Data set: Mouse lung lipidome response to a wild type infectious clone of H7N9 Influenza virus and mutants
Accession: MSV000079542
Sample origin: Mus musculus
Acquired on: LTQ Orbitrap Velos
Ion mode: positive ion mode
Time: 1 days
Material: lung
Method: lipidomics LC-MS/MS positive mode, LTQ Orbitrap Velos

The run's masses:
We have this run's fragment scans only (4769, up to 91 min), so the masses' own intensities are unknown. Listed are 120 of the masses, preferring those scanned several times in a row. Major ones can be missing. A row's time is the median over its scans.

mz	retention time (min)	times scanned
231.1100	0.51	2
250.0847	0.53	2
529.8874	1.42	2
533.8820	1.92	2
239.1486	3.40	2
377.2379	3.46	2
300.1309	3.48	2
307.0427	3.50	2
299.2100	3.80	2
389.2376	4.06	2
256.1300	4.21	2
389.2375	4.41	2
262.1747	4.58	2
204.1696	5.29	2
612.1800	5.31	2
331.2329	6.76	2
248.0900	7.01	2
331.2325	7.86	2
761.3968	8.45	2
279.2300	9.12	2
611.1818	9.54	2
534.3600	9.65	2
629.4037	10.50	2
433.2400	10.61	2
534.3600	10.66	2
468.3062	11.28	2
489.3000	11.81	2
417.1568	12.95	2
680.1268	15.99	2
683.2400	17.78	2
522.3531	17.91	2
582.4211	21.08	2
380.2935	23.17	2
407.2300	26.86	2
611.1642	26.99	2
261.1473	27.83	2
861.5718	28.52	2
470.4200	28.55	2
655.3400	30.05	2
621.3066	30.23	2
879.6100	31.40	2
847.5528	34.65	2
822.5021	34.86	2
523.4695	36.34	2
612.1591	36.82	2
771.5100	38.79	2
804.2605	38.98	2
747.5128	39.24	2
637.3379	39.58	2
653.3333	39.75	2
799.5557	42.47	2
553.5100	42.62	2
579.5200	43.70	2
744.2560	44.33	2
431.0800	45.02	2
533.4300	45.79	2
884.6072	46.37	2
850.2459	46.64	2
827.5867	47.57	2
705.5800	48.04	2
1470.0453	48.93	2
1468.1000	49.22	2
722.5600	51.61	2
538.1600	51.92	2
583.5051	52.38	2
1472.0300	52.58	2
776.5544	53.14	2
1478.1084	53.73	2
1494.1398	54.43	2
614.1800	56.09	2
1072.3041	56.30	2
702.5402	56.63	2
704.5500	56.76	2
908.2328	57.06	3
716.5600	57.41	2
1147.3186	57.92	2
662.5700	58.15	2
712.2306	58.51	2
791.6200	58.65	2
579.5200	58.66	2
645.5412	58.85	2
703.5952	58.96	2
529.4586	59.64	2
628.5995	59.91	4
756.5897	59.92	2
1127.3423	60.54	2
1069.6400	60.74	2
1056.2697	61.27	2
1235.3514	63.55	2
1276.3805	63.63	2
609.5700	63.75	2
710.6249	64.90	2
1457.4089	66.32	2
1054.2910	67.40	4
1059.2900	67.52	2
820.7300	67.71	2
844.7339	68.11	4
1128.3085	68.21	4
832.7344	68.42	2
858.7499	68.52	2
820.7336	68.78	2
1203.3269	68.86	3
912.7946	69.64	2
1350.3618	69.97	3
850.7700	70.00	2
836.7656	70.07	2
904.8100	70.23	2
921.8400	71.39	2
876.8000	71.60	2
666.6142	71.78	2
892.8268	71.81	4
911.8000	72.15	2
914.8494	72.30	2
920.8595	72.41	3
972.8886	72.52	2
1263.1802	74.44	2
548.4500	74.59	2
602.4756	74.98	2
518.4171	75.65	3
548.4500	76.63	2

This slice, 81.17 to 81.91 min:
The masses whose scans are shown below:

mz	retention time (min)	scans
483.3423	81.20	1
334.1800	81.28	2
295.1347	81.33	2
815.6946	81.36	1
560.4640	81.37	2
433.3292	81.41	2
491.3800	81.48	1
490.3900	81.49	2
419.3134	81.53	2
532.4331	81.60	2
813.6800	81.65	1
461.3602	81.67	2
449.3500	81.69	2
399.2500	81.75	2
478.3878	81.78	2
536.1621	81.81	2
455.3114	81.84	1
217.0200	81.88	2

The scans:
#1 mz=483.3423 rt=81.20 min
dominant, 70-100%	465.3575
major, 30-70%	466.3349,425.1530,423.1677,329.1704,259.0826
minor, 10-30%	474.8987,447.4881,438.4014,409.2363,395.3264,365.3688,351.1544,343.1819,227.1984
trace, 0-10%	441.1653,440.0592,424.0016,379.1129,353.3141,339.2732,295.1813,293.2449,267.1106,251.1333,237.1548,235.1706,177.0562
Best ion formula, uncertain: C29H48NaO4+. Another ion of the same compound would help confirm this.

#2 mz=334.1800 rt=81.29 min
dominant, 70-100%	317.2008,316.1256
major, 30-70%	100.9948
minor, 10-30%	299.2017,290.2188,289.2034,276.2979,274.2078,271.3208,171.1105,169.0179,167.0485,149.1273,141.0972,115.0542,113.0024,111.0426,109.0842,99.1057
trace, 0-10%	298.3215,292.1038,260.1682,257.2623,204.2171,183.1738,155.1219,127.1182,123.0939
Small ions: 149.1273 C6H17N2O2+, 115.0542 C9H7+.

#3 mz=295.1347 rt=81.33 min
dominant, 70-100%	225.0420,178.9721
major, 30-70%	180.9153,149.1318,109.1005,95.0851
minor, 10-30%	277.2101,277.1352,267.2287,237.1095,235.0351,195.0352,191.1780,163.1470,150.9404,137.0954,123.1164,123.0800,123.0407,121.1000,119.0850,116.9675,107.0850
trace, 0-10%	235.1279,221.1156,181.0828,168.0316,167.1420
Small ions: 163.1470 C12H19+, 149.1318 C11H17+, 123.1164 C9H15+, 123.0800 C8H11O+, 121.1000 C9H13+, 119.0850 C9H11+, 109.1005 C8H13+, 107.0850 C8H11+, 95.0851 C7H11+.

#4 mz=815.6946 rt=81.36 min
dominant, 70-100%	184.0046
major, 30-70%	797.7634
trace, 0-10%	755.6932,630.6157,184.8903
Best ion formula, uncertain: C47H96N2O6P+.

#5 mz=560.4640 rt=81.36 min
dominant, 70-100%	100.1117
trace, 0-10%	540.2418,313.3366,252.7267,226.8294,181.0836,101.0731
Best ion formula, uncertain: C35H62NO4+. Confidence 0.72.
Peaks: 100.1117: C6H14N+

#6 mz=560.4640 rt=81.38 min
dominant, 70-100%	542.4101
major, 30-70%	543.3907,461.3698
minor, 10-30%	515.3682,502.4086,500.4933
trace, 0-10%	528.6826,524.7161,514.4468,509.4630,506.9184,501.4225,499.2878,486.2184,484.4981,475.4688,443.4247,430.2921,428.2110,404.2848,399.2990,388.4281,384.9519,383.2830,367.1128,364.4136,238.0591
Best ion formula, uncertain: C35H62NO4+. This scan alone may not settle the call. Much of the strong signal is not assigned to this ion.

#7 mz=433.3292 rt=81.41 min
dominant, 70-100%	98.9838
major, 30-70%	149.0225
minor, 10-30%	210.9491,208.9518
Best ion formula, uncertain: C27H45O4+. Much of the strong signal is not assigned to this ion.

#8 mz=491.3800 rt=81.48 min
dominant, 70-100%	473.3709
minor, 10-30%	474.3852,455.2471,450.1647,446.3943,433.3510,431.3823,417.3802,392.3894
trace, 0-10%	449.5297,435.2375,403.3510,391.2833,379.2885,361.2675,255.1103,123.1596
Precursor loses H2O to 473.3709, C2H2O3 to 417.3802. Formula candidates: C29H51N2O4+ 0.68. Top candidate: [M+H]+ of C29H50N2O4. Under C29H51N2O4+: assigned ions: 473.3709 C29H49N2O3+, 403.3510 C22H47N2O4+, 391.2833 C24H39O4+.

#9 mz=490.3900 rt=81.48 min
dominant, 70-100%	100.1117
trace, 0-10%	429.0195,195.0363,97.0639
Small ions: 100.1117 C6H14N+. Formula candidates: C27H56NO4S+ 0.36.

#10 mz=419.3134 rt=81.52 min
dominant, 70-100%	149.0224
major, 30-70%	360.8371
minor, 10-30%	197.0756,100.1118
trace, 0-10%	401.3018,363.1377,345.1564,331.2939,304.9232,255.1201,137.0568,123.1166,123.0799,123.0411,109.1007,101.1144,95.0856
[M+H]+ of C26H42O4; a weak lead is Diisononyl phthalate, CC(C)CCCCCCOC(=O)c1ccccc1C(=O)OCCCCCCC(C)C or something close to it. Confidence 0.50.
Peaks: 95.0856: C7H11+ | 109.1007: C8H13+ | 123.0799: C8H11O+ | 123.1166: C9H15+ | 149.0224: C8H5O3+ | 401.3018: C26H41O3+ loss of H2O

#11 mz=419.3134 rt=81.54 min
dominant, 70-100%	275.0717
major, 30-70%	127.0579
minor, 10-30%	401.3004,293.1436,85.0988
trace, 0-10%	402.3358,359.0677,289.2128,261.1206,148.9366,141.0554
Ion formula C26H43O4+; adduct and structure open. This scan alone may not settle the call. Much of the strong signal is not assigned to this ion.

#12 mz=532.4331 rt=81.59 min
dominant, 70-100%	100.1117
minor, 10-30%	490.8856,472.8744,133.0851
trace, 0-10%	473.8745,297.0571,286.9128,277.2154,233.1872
Ion formula C33H58NO4+; adduct and structure open. This scan alone may not settle the call. Confidence 0.90.
Peaks: 100.1117: C6H14N+ | 277.2154: C18H29O2+

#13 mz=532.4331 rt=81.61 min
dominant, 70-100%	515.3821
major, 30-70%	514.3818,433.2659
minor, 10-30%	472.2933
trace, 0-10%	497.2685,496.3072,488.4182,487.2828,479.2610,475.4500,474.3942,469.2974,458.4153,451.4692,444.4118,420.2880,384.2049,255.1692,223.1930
Ion formula C33H58NO4+; adduct and structure open. This scan alone may not settle the call. Much of the strong signal is not assigned to this ion.

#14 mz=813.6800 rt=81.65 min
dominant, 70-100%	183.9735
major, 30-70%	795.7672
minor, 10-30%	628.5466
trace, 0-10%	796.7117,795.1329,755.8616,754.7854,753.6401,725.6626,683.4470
Best ion formula, uncertain: C47H94N2O6P+. This scan alone may not settle the call.

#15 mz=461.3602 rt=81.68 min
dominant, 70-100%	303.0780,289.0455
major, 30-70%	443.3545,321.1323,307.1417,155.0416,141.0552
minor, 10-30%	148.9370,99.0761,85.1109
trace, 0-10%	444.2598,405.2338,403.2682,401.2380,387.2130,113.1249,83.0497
Ion formula C29H49O4+; adduct and structure open. This scan alone may not settle the call. Much of the strong signal is not assigned to this ion.

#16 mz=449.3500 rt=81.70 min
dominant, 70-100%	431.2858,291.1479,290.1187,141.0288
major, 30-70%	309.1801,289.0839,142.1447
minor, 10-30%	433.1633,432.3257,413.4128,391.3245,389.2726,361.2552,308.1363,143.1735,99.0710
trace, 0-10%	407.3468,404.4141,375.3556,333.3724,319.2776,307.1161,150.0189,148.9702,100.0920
Precursor loses NH3 to 432.3257. Small ions: 141.0288 C5H5N2O3+.

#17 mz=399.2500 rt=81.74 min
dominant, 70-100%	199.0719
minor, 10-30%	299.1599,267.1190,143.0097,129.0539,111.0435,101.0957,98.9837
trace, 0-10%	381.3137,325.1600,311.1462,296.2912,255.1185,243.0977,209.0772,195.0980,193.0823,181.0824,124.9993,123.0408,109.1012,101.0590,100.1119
Likely Tri(butoxyethyl)phosphate, CCCCOCCOP(=O)(OCCOCCCC)OCCOCCCC or a close isomer (C18H39O7P, [M+H]+). Confidence 0.85. Likely class: Organic phosphoric acids and derivatives.
Peaks: 98.9837: H4O4P+ | 101.0590: C5H9O2+ | 101.0957: C6H13O+ | 109.1012: C8H13+ | 111.0435: C6H7O2+ | 124.9993: C2H6O4P+ | 129.0539: C6H9O3+ | 143.0097: C2H8O5P+ | 199.0719: C6H16O5P+ | 243.0977: C8H20O6P+ | 299.1599: C12H28O6P+
Possible structures for C18H39O7P [M+H]+ (probability): 0.40 Tri(butoxyethyl)phosphate, CCCCOCCOP(=O)(OCCOCCCC)OCCOCCCC | 0.60 something else

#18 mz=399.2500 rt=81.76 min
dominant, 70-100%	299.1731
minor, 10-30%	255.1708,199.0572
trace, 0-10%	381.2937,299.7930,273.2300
Ion formula C18H40O7P+; adduct and structure open. This scan alone may not settle the call. Much of the strong signal is not assigned to this ion.

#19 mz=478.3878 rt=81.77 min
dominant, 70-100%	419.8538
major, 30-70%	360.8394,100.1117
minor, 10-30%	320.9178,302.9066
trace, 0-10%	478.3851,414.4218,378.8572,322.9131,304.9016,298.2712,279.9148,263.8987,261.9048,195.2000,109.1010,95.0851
Small ions: 109.1010 C8H13+, 100.1117 C6H14N+, 95.0851 C7H11+.

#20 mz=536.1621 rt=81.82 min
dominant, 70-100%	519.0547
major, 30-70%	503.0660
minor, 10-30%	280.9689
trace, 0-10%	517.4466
Reads as siloxane background ion. This scan alone may not settle the call. Confidence 0.93.

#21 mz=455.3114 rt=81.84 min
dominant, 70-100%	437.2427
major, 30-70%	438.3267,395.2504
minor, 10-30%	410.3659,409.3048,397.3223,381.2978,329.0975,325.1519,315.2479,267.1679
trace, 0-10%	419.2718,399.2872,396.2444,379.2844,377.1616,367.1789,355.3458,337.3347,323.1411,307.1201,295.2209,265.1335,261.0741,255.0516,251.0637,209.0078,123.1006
Best ion formula, uncertain: C27H44NaO4+. This scan alone may not settle the call.

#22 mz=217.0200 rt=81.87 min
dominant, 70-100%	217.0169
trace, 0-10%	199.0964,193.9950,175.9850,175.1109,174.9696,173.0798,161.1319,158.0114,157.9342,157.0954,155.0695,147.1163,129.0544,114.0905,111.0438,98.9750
No confident match or formula.

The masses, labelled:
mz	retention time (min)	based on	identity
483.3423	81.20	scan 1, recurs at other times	tentatively C29H48NaO4+ (perhaps background, or a peak's tail)
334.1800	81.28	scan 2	unknown
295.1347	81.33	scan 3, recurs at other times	unknown (perhaps background, or a peak's tail)
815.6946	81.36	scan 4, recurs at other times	tentatively C47H96N2O6P+ (perhaps background, or a peak's tail)
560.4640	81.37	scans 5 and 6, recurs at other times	tentatively C35H62NO4+ (perhaps background, or a peak's tail)
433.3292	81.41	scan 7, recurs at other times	tentatively C27H45O4+ (the spectrum may be mixed) (perhaps background, or a peak's tail)
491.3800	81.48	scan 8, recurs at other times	unknown (perhaps background, or a peak's tail)
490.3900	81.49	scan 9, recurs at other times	unknown (perhaps background, or a peak's tail)
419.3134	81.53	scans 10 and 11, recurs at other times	tentatively Diisononyl phthalate or an isomer, C26H42O4 [M+H]+, usually a lab contaminant (perhaps background, or a peak's tail)
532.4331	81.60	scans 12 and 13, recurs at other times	probably C33H58NO4+ (perhaps background, or a peak's tail)
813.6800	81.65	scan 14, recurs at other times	tentatively C47H94N2O6P+ (perhaps background, or a peak's tail)
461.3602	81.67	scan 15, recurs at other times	probably C29H49O4+ (the spectrum may be mixed) (perhaps background, or a peak's tail)
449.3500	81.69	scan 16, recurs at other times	unknown (perhaps background, or a peak's tail)
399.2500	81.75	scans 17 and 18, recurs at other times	likely Tri(butoxyethyl)phosphate or an isomer, C18H39O7P [M+H]+, usually a lab contaminant (perhaps background, or a peak's tail)
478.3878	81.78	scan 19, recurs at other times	unknown (perhaps background, or a peak's tail)
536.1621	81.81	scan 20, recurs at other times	probably a siloxane background ion (perhaps background, or a peak's tail)
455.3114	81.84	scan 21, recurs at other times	tentatively C27H44NaO4+ (perhaps background, or a peak's tail)
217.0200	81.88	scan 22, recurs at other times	unknown (perhaps background, or a peak's tail)